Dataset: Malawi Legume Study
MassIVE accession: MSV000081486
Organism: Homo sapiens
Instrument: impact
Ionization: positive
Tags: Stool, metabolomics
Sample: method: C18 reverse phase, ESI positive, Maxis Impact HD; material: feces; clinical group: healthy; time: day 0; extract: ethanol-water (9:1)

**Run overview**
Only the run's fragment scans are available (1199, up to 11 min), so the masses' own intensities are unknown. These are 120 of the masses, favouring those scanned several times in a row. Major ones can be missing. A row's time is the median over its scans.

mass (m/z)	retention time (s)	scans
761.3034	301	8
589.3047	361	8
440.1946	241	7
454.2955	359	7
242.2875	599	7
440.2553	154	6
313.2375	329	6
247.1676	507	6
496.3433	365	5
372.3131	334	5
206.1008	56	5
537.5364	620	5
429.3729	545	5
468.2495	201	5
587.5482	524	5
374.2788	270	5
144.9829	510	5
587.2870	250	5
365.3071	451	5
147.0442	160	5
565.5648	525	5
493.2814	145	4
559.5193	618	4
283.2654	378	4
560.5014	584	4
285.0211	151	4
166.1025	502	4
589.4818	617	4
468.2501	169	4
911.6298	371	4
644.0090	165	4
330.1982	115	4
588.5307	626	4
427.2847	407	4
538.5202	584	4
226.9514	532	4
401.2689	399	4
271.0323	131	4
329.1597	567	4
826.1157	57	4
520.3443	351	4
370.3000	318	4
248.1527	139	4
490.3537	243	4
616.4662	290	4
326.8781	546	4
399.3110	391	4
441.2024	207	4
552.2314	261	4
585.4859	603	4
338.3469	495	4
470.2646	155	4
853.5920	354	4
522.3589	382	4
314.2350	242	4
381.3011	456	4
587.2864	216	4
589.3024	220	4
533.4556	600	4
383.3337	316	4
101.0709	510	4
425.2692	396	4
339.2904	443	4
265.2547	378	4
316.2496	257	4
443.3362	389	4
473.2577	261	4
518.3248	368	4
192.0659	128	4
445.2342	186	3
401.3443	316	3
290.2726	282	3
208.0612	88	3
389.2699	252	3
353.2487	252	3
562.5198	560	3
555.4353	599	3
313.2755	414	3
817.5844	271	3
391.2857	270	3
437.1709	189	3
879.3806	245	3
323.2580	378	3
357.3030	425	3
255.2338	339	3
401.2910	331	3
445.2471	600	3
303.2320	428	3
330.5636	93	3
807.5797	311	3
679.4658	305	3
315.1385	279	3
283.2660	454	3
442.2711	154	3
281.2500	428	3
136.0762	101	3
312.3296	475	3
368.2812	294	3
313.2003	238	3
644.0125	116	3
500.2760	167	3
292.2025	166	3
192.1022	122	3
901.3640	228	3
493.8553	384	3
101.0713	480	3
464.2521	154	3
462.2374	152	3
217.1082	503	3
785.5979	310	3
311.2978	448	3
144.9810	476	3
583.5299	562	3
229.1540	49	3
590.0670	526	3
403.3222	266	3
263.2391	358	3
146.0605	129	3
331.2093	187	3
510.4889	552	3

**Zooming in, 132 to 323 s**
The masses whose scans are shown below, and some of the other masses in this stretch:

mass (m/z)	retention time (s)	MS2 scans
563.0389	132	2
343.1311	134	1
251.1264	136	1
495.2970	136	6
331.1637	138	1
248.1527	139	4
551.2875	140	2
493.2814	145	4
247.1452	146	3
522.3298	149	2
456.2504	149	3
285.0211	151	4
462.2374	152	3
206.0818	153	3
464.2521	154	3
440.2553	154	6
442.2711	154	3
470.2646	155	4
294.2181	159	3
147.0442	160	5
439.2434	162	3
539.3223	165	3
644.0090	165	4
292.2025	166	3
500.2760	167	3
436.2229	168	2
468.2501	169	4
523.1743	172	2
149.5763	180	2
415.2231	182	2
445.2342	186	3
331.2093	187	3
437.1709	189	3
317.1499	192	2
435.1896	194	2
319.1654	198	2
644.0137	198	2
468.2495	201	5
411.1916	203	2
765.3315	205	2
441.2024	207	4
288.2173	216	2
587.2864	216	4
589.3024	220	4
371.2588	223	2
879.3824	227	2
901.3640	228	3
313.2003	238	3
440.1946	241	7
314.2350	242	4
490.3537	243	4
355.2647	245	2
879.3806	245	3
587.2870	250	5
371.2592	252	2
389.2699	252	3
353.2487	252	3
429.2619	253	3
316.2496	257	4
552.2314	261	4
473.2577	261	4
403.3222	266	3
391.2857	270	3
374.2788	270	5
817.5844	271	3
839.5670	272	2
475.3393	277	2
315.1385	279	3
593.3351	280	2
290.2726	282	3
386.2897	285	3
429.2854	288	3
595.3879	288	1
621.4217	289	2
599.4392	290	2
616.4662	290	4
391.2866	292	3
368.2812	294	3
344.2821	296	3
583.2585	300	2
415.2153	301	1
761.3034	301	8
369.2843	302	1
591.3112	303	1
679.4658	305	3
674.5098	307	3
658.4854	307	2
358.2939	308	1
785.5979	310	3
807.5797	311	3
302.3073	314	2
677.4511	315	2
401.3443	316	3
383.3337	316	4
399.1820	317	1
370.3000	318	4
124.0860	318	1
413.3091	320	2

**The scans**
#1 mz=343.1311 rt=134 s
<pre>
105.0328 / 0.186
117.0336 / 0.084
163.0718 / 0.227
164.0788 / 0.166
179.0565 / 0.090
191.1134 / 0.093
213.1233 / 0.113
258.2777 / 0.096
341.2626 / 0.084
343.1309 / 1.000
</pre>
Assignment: Tentative composition C18H19N2O5+. A better scan would help confirm this.

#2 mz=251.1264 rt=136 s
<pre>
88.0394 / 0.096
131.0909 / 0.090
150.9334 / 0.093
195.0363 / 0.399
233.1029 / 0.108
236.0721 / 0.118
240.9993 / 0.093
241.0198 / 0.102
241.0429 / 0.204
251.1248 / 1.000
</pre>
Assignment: Tentative composition C12H20NaO4+. A better scan would help confirm this.

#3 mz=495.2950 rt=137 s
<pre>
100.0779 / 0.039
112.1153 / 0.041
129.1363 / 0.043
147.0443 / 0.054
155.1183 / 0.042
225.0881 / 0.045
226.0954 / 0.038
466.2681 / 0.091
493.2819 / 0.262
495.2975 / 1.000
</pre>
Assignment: The ion is C28H39N4O4+. A better scan would help confirm this.

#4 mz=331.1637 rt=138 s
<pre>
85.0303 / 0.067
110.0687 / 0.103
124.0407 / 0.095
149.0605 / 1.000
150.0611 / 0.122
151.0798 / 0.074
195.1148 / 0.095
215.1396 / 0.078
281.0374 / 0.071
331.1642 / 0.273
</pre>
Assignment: Likely formula C18H22N2O4 ([M+H]+, ion C18H23N2O4+). A better scan would help confirm this.

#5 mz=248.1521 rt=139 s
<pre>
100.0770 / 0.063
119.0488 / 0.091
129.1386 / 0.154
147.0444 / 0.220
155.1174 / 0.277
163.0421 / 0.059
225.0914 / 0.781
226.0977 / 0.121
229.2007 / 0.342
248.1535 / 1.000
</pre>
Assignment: Tentative composition C11H22NO5+. A better scan would help confirm this. Some main peaks are unassigned, so the spectrum may be mixed.

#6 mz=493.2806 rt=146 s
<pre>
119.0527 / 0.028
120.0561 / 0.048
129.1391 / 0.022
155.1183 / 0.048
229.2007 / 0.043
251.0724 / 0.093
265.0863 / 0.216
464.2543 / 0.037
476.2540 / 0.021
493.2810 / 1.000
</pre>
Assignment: Likely formula C28H36N4O4 ([M+H]+, ion C28H37N4O4+).
Possible structures for C28H36N4O4 [M+H]+ (probability):
0.27 O=C1C2c3cc(ccc3OC2c2ccc(O)cc2)C2CC(O)=NCCCN1CCCCNCCCN2
0.15 O=C1CC2NCCCNCCCCN(CCCN1)C(=O)C=Cc1ccc(O)c(c1)Oc1ccc2cc1
0.14 O=C1CC2NCCCNCCCCN(CCCN1)C(=O)C1c3c(cccc32)OC1c1ccc(O)cc1
0.44 other

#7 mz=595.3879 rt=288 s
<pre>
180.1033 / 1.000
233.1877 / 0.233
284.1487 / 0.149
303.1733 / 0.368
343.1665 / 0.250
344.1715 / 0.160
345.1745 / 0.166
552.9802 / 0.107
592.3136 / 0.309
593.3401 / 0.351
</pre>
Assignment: Tentative composition C33H55O9+. A better scan would help confirm this. Some main peaks are unassigned, so the spectrum may be mixed.

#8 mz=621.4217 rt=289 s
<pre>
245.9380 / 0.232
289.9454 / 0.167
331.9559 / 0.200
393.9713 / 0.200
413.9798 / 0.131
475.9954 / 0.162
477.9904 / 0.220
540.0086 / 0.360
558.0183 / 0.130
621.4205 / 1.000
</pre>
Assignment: The ion is C30H62NaO11+. This ion alone may not settle the call. Some main peaks are unassigned, so the spectrum may be mixed.

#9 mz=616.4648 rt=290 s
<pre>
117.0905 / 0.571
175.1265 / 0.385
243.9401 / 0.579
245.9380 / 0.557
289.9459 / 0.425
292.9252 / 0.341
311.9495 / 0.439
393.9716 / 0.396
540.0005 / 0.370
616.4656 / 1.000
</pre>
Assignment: The ion is C30H66NO11+. A better scan would help confirm this. Some main peaks are unassigned, so the spectrum may be mixed.

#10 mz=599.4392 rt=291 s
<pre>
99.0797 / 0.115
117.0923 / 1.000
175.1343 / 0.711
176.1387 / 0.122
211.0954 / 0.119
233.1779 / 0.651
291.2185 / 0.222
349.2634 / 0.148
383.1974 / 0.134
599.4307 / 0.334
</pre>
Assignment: [M+H]+ of C30H62O11; best candidate, uncertain: PPG (10), CC(O)COC(C)COC(C)COC(C)COC(C)COC(C)COC(C)COC(C)COC(C)COC(C)CO. Class: Organooxygen compounds.
Possible structures for C30H62O11 [M+H]+ (probability):
0.53 PPG (10), CC(O)COC(C)COC(C)COC(C)COC(C)COC(C)COC(C)COC(C)COC(C)COC(C)CO
0.17 CC(O)COC(C)COC(C)COC(C)COC(C)COCC(C)OCC(C)OCC(C)OCC(C)OCC(C)O
0.30 other

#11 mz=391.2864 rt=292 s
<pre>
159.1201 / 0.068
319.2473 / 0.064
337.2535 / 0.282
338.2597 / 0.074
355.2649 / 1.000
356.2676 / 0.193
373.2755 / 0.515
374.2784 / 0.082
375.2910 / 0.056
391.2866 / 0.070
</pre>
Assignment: Mass differences fit H2O to 373.2755, 2 H2O to 355.2649, 3 H2O to 337.2535. [M+H-H2O]+ of C24H40O5; probably cholic acid, CC(CCC(=O)O)C1CCC2C3C(O)CC4CC(O)CCC4(C)C3CC(O)C12C or a near isomer.

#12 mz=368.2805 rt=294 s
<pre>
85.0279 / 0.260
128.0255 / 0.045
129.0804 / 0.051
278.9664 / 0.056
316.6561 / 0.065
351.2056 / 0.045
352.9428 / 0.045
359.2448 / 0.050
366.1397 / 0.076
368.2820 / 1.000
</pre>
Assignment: The ion is C21H38NO4+. A better scan would help confirm this.

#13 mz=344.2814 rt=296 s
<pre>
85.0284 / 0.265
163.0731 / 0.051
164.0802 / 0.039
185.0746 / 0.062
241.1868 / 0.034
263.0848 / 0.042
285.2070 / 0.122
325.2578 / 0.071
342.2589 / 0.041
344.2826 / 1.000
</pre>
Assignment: Mass differences fit C3H9N to 285.2070. Fragments: 285.2070 C16H29O4+, 85.0284 C4H5O2+. Tentative composition C19H38NO4+.

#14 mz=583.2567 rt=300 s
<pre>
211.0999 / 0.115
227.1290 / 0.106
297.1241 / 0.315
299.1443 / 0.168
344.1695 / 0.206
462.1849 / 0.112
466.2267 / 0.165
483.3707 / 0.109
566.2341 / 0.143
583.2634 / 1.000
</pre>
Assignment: Mass differences fit NH3 to 566.2341. Tentative composition C33H35N4O6+. A better scan would help confirm this.

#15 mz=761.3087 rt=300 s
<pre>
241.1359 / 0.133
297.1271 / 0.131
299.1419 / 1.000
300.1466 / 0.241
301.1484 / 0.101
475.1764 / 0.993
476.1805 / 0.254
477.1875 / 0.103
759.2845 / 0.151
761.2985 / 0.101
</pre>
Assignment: Likely formula C39H44N4O12 ([M+H]+, ion C39H45N4O12+). A better scan would help confirm this.
Possible structures for C39H44N4O12 [M+H]+ (probability):
0.15 Bilirubin glucuronide, C=CC1=C(C)C(=Cc2[nH]c(Cc3[nH]c(C=C4NC(=O)C(C)=C4C=C)c(C)c3CCC(=O)O)c(CCC(=O)OC3OC(C(=O)O)C(O)C(O)C3O)c2C)NC1=O
0.07 mono(glucosyluronic acid)bilirubin, C=CC1=C(C)C(=Cc2[nH]c(Cc3[nH]c(C=C4NC(=O)C(C)=C4C=C)c(C)c3CCC(=O)OC3OC(C(=O)O)C(O)C(O)C3O)c(CCC(=O)O)c2C)NC1=O
0.04 C=CC1=C(C)C(=CC2=NC(Cc3[nH]c(C=C4NC(=O)C(C)=C4C=C)c(C)c3CCC(=O)OC3OC(C(=O)O)C(O)C(O)C3O)C(CCC(=O)O)=C2C)NC1=O
0.03 C=CC1=C(C)C(=Cc2[nH]c(Cc3[nH]c(C=C4NC(=O)C(C)=C4C=C)c(C)c3CCC(=O)O)c(CCC(=O)OC3C(O)OC(C(=O)O)C(O)C3O)c2C)NC1=O
0.71 other

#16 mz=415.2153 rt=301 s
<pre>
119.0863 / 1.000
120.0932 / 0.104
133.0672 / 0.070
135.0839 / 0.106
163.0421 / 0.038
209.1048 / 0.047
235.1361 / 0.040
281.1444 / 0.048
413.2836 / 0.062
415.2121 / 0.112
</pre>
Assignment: Assigned product ions: 209.1048 C8H17O6+, 133.0672 C9H9O+, 119.0863 C9H11+. Likely formula C24H30O6 ([M+H]+, ion C24H31O6+).
Possible structures for C24H30O6 [M+H]+ (probability):
0.10 Austinoneol, C=C1C2(C)CC3=C(C)C4(C=CC(=O)OC4(C)C)CCC3(C)C1(C(=O)OC)C(=O)C2O
0.04 Dimethyldibenzylidene sorbitol, Cc1ccc(C2OC3COC(c4ccc(C)c(C)c4)OC3C(C(O)CO)O2)cc1C
0.86 other

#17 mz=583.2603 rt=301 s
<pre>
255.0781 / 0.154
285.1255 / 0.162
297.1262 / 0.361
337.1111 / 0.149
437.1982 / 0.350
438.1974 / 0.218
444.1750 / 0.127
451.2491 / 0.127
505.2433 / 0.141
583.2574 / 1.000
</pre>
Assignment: Mass differences fit C6H10O4 to 437.1982. Tentative composition C33H35N4O6+. A better scan would help confirm this.

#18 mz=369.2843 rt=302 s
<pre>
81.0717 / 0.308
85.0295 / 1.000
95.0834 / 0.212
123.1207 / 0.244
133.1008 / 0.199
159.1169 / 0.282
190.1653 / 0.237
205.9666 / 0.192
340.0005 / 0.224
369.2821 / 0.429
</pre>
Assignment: By mass alone: 85.0295 C4H5O2+, 81.0717 C6H9+.

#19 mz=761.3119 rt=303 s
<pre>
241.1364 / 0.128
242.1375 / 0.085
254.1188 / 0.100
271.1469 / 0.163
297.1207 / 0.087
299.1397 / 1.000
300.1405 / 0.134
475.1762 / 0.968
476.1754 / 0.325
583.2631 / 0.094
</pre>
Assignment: Tentative composition C39H45N4O12+. A better scan would help confirm this.
Possible structures for C39H44N4O12 [M+H]+ (probability):
0.11 Bilirubin glucuronide, C=CC1=C(C)C(=Cc2[nH]c(Cc3[nH]c(C=C4NC(=O)C(C)=C4C=C)c(C)c3CCC(=O)O)c(CCC(=O)OC3OC(C(=O)O)C(O)C(O)C3O)c2C)NC1=O
0.07 mono(glucosyluronic acid)bilirubin, C=CC1=C(C)C(=Cc2[nH]c(Cc3[nH]c(C=C4NC(=O)C(C)=C4C=C)c(C)c3CCC(=O)OC3OC(C(=O)O)C(O)C(O)C3O)c(CCC(=O)O)c2C)NC1=O
0.04 C=CC1=C(C)C(=CC2=NC(Cc3[nH]c(C=C4NC(=O)C(C)=C4C=C)c(C)c3CCC(=O)OC3OC(C(=O)O)C(O)C(O)C3O)C(CCC(=O)O)=C2C)NC1=O
0.04 C=CC1=C(C)C(=Cc2[nH]c(Cc3[nH]c(C=C4NC(=O)C(C)=C4C=C)c(C)c3CCC(=O)O)c(CCC(=O)OC3C(O)OC(C(=O)O)C(O)C3O)c2C)NC1=O
0.74 other

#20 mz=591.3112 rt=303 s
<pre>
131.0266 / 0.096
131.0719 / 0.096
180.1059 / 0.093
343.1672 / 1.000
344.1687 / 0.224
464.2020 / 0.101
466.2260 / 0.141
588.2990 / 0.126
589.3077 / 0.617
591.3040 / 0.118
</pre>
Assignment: Tentative composition C33H41N4O6+. The selected precursor is its M+2 isotope peak.

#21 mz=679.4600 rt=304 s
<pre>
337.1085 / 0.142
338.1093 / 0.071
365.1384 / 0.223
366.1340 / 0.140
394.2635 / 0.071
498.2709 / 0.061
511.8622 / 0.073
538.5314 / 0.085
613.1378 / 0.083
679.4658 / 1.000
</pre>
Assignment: Tentative composition C33H68NaO12+. This ion alone may not settle the call.

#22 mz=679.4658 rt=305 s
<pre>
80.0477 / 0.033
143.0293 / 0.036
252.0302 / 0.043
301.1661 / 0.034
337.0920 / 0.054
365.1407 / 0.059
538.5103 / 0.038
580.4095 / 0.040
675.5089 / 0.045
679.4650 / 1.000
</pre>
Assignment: Tentative composition C33H68NaO12+. This ion alone may not settle the call.

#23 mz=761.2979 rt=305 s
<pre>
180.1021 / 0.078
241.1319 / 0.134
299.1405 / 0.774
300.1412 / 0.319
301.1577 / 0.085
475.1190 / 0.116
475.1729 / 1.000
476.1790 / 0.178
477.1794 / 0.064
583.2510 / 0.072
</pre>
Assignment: Tentative composition C39H45N4O12+. A better scan would help confirm this.
Possible structures for C39H44N4O12 [M+H]+ (probability):
0.12 Bilirubin glucuronide, C=CC1=C(C)C(=Cc2[nH]c(Cc3[nH]c(C=C4NC(=O)C(C)=C4C=C)c(C)c3CCC(=O)O)c(CCC(=O)OC3OC(C(=O)O)C(O)C(O)C3O)c2C)NC1=O
0.07 mono(glucosyluronic acid)bilirubin, C=CC1=C(C)C(=Cc2[nH]c(Cc3[nH]c(C=C4NC(=O)C(C)=C4C=C)c(C)c3CCC(=O)OC3OC(C(=O)O)C(O)C(O)C3O)c(CCC(=O)O)c2C)NC1=O
0.03 C=CC1=C(C)C(=CC2=NC(Cc3[nH]c(C=C4NC(=O)C(C)=C4C=C)c(C)c3CCC(=O)OC3OC(C(=O)O)C(O)C(O)C3O)C(CCC(=O)O)=C2C)NC1=O
0.78 other

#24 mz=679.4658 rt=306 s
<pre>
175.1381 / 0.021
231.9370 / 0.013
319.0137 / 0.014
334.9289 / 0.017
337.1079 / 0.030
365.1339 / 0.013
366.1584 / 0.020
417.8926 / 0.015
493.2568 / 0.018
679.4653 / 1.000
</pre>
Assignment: Tentative composition C33H68NaO12+. This ion alone may not settle the call.

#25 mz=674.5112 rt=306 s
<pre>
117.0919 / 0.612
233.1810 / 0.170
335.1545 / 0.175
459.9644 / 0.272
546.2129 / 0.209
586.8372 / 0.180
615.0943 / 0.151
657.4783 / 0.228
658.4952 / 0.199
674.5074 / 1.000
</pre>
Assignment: Tentative composition C33H72NO12+. A better scan would help confirm this.

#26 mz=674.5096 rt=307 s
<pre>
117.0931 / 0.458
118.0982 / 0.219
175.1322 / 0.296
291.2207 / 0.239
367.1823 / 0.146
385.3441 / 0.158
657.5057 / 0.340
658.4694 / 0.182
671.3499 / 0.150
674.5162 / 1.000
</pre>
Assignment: Tentative composition C33H72NO12+. A better scan would help confirm this.

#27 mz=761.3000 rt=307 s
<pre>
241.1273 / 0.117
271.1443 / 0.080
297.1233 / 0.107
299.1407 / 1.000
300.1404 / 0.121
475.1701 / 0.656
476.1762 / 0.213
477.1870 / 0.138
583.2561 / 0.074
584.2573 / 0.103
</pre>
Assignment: Likely formula C39H44N4O12 ([M+H]+, ion C39H45N4O12+). A better scan would help confirm this.
Possible structures for C39H44N4O12 [M+H]+ (probability):
0.14 Bilirubin glucuronide, C=CC1=C(C)C(=Cc2[nH]c(Cc3[nH]c(C=C4NC(=O)C(C)=C4C=C)c(C)c3CCC(=O)O)c(CCC(=O)OC3OC(C(=O)O)C(O)C(O)C3O)c2C)NC1=O
0.08 mono(glucosyluronic acid)bilirubin, C=CC1=C(C)C(=Cc2[nH]c(Cc3[nH]c(C=C4NC(=O)C(C)=C4C=C)c(C)c3CCC(=O)OC3OC(C(=O)O)C(O)C(O)C3O)c(CCC(=O)O)c2C)NC1=O
0.04 C=CC1=C(C)C(=CC2=NC(Cc3[nH]c(C=C4NC(=O)C(C)=C4C=C)c(C)c3CCC(=O)OC3OC(C(=O)O)C(O)C(O)C3O)C(CCC(=O)O)=C2C)NC1=O
0.03 C=CC1=C(C)C(=Cc2[nH]c(Cc3[nH]c(C=C4NC(=O)C(C)=C4C=C)c(C)c3CCC(=O)O)c(CCC(=O)OC3C(O)OC(C(=O)O)C(O)C3O)c2C)NC1=O
0.71 other

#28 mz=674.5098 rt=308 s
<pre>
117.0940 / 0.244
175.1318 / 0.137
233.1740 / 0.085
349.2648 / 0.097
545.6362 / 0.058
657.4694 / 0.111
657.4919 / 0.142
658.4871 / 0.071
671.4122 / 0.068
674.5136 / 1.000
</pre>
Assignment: Tentative composition C33H72NO12+. A better scan would help confirm this.

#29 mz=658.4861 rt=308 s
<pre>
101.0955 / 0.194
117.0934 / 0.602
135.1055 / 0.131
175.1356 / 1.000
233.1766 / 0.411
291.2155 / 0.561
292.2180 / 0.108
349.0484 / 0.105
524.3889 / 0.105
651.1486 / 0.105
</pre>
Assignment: By mass alone: 117.0934 C6H13O2+. Formula candidates: C43H64NO4+, score 0.24.

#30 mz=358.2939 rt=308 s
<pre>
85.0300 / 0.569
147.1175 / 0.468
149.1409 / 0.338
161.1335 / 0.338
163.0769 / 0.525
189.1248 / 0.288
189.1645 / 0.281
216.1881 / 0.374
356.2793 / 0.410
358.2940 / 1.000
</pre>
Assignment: Tentative composition C20H40NO4+. A better scan would help confirm this.

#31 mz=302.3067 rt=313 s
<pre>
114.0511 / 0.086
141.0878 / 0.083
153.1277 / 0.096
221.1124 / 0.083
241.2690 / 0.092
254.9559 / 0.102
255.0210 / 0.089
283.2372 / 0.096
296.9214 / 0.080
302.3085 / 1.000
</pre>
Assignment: Tentative composition C18H40NO2+. A better scan would help confirm this.

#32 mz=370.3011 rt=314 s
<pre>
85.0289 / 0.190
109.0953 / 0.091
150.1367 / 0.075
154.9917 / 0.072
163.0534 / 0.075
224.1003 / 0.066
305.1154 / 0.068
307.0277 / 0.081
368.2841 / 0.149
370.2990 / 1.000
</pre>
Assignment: Tentative composition C21H40NO4+. A better scan would help confirm this.

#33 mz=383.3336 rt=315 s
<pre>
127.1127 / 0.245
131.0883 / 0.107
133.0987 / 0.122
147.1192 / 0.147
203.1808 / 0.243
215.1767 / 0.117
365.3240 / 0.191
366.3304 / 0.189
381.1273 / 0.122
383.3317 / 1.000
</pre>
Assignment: Mass differences fit H2O to 365.3240. Tentative composition C27H43O+.

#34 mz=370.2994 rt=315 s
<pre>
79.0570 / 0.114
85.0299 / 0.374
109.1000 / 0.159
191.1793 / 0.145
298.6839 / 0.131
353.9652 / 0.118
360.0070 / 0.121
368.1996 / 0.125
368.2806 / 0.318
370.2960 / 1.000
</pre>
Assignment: Fragment formulas: 191.1793 C14H23+, 85.0299 C4H5O2+. Tentative composition C21H40NO4+.

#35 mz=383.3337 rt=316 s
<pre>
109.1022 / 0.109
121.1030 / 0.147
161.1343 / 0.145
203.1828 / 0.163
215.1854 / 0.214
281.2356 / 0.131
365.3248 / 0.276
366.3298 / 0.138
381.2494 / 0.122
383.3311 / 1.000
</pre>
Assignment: Mass differences fit H2O to 365.3248. Assigned ions: 365.3248 C27H41+, 203.1828 C15H23+. Tentative composition C27H43O+.

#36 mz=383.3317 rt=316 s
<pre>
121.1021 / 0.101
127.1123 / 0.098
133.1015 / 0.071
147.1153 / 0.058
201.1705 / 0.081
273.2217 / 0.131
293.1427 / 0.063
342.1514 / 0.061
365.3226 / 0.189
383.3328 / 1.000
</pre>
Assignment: Mass differences fit H2O to 365.3226. Tentative composition C27H43O+.

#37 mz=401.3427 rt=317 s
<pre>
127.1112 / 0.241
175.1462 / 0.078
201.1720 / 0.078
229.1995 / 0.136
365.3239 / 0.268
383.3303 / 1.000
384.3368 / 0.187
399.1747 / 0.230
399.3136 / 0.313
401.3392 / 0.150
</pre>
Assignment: Mass differences fit H2O to 383.3303, 2 H2O to 365.3239. Likely formula C27H44O2 ([M+H]+, ion C27H45O2+).
Possible structures for C27H44O2 [M+H]+ (probability):
0.47 alfacalcidol, C=C1C(=CC=C2CCCC3(C)C2CCC3C(C)CCCC(C)C)CC(O)CC1O
0.05 cholesta-5,7-dien-3beta,25-diol, CC(CCCC(C)(C)O)C1CCC2C3=CC=C4CC(O)CCC4(C)C3CCC21C
0.05 cholesta-5,7-dien-3beta,24S-diol, CC(C)C(O)CCC(C)C1CCC2C3=CC=C4CC(O)CCC4(C)C3CCC21C
0.04 Cholesta-5,7-diene-1,3-diol, CC(C)CCCC(C)C1CCC2C3=CC=C4CC(O)CC(O)C4(C)C3CCC21C
0.39 other

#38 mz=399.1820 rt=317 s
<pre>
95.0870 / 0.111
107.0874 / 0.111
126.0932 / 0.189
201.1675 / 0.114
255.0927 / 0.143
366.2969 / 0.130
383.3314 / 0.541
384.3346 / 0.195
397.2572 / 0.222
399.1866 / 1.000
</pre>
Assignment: By mass alone: 107.0874 C8H11+, 95.0870 C7H11+.

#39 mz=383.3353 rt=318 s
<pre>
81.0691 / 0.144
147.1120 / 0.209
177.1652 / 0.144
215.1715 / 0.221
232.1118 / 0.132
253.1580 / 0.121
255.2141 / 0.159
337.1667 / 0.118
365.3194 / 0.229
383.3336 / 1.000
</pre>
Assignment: The ion is C27H43O+. A better scan would help confirm this.

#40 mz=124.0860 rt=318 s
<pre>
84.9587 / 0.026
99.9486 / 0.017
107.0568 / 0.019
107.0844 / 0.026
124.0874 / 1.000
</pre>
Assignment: Tentative composition C6H10N3+. A better scan would help confirm this.

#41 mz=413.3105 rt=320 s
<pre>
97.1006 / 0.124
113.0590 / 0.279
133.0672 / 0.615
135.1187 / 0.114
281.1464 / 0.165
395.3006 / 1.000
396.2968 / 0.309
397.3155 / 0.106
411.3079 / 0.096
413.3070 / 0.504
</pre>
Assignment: Mass differences fit H2O to 395.3006. The ion is C27H41O3+. A better scan would help confirm this.
Possible structures for C27H40O3 [M+H]+ (probability):
0.13 CC(CO)CC1=C2CC3C4CC=C5CC(O)CCC5(C)C4CCC3(C)C2C(C)C1=O
0.87 other

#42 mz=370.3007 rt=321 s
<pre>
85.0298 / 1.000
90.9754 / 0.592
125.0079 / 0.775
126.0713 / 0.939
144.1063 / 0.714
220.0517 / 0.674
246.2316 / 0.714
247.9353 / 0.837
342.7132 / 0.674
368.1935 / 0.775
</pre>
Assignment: Tentative composition C21H40NO4+. A better scan would help confirm this.

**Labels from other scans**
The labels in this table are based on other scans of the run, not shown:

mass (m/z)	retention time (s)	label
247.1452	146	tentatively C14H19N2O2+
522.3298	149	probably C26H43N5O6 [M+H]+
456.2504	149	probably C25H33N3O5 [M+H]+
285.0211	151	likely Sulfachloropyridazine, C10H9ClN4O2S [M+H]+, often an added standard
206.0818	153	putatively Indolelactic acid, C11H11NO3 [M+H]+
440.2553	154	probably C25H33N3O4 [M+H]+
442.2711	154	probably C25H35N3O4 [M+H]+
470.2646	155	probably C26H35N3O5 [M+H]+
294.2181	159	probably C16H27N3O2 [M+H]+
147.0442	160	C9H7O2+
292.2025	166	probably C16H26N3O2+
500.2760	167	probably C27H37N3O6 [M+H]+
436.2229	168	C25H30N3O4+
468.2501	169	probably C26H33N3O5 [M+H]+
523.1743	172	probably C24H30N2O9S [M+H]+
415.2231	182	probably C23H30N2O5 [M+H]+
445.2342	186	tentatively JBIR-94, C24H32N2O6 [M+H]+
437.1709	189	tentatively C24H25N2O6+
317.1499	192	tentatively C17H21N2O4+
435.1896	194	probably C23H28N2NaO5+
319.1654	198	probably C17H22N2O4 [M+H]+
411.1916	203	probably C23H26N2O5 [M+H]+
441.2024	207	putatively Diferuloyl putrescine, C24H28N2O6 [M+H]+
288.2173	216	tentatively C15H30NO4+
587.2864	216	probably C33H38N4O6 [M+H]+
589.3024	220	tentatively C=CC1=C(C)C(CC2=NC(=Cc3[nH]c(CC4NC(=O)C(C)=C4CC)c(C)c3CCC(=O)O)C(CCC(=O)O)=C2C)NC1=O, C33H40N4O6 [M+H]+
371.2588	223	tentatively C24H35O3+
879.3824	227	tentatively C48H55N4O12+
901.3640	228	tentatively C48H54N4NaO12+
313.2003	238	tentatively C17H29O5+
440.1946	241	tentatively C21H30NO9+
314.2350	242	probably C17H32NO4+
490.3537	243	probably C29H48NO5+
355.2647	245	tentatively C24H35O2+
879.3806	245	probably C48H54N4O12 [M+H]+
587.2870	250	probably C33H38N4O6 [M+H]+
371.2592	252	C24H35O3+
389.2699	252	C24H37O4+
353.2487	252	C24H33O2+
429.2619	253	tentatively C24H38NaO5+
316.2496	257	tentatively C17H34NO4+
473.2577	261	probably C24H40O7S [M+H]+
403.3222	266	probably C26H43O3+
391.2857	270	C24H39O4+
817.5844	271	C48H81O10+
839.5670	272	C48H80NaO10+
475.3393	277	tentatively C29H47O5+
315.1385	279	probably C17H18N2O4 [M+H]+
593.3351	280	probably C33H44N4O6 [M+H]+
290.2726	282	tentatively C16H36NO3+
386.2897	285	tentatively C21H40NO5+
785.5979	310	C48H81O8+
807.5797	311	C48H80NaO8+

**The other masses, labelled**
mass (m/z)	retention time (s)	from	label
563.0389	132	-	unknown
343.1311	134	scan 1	tentatively C18H19N2O5+
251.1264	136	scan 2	tentatively C12H20NaO4+
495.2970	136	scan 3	probably C28H39N4O4+
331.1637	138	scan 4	probably C18H22N2O4 [M+H]+
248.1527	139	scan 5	tentatively C11H22NO5+ (the spectrum may be mixed)
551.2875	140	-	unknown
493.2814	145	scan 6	probably C28H36N4O4 [M+H]+
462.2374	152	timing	probably [M+Na]+ of the molecule that gives 440.2553 (C25H33N3O4)
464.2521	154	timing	probably [M+Na]+ of the molecule that gives 442.2711 (C25H35N3O4)
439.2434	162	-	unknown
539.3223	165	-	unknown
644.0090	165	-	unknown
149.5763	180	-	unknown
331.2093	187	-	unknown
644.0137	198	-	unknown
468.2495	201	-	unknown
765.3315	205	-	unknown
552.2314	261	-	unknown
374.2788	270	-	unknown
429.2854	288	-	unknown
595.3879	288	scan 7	tentatively C33H55O9+ (the spectrum may be mixed)
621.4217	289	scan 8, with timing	probably [M+Na]+ of the molecule that gives 599.4392 (tentatively PPG (10)), usually a lab contaminant
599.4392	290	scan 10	tentatively PPG (10), C30H62O11 [M+H]+, usually a lab contaminant
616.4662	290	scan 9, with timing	probably [M+NH4]+ of the molecule that gives 599.4392 (tentatively PPG (10)), usually a lab contaminant
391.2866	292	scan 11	likely cholic acid or an isomer, C24H40O5 [M+H-H2O]+
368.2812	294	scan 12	probably C21H38NO4+
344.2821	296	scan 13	tentatively C19H38NO4+
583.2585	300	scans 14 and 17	tentatively C33H35N4O6+
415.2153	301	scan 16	probably C24H30O6 [M+H]+
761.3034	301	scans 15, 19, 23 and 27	probably C39H44N4O12 [M+H]+
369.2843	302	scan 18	unknown
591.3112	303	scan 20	perhaps an isotope peak of C33H41N4O6+
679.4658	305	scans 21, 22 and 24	tentatively C33H68NaO12+
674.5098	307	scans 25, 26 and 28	tentatively C33H72NO12+
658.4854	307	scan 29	unknown
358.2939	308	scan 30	tentatively C20H40NO4+
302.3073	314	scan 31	tentatively C18H40NO2+
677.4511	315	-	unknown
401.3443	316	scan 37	probably C27H44O2 [M+H]+
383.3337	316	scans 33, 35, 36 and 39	tentatively C27H43O+
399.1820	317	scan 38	unknown
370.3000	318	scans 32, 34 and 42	tentatively C21H40NO4+
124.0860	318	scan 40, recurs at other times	tentatively C6H10N3+ (perhaps background, or a peak's tail)
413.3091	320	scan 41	probably C27H41O3+

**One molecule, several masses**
- At 154 s, 2 masses probably come from one molecule, C25H33N3O4: 440.2553 [M+H]+ and 462.2374 [M+Na]+.
- At 154 s, 2 masses probably come from one molecule, C25H35N3O4: 442.2711 [M+H]+ and 464.2521 [M+Na]+.
- At 290 s, 3 masses probably come from one molecule, tentatively PPG (10) (C30H62O11), usually a lab contaminant: 599.4392 [M+H]+, 621.4217 [M+Na]+ and 616.4662 [M+NH4]+.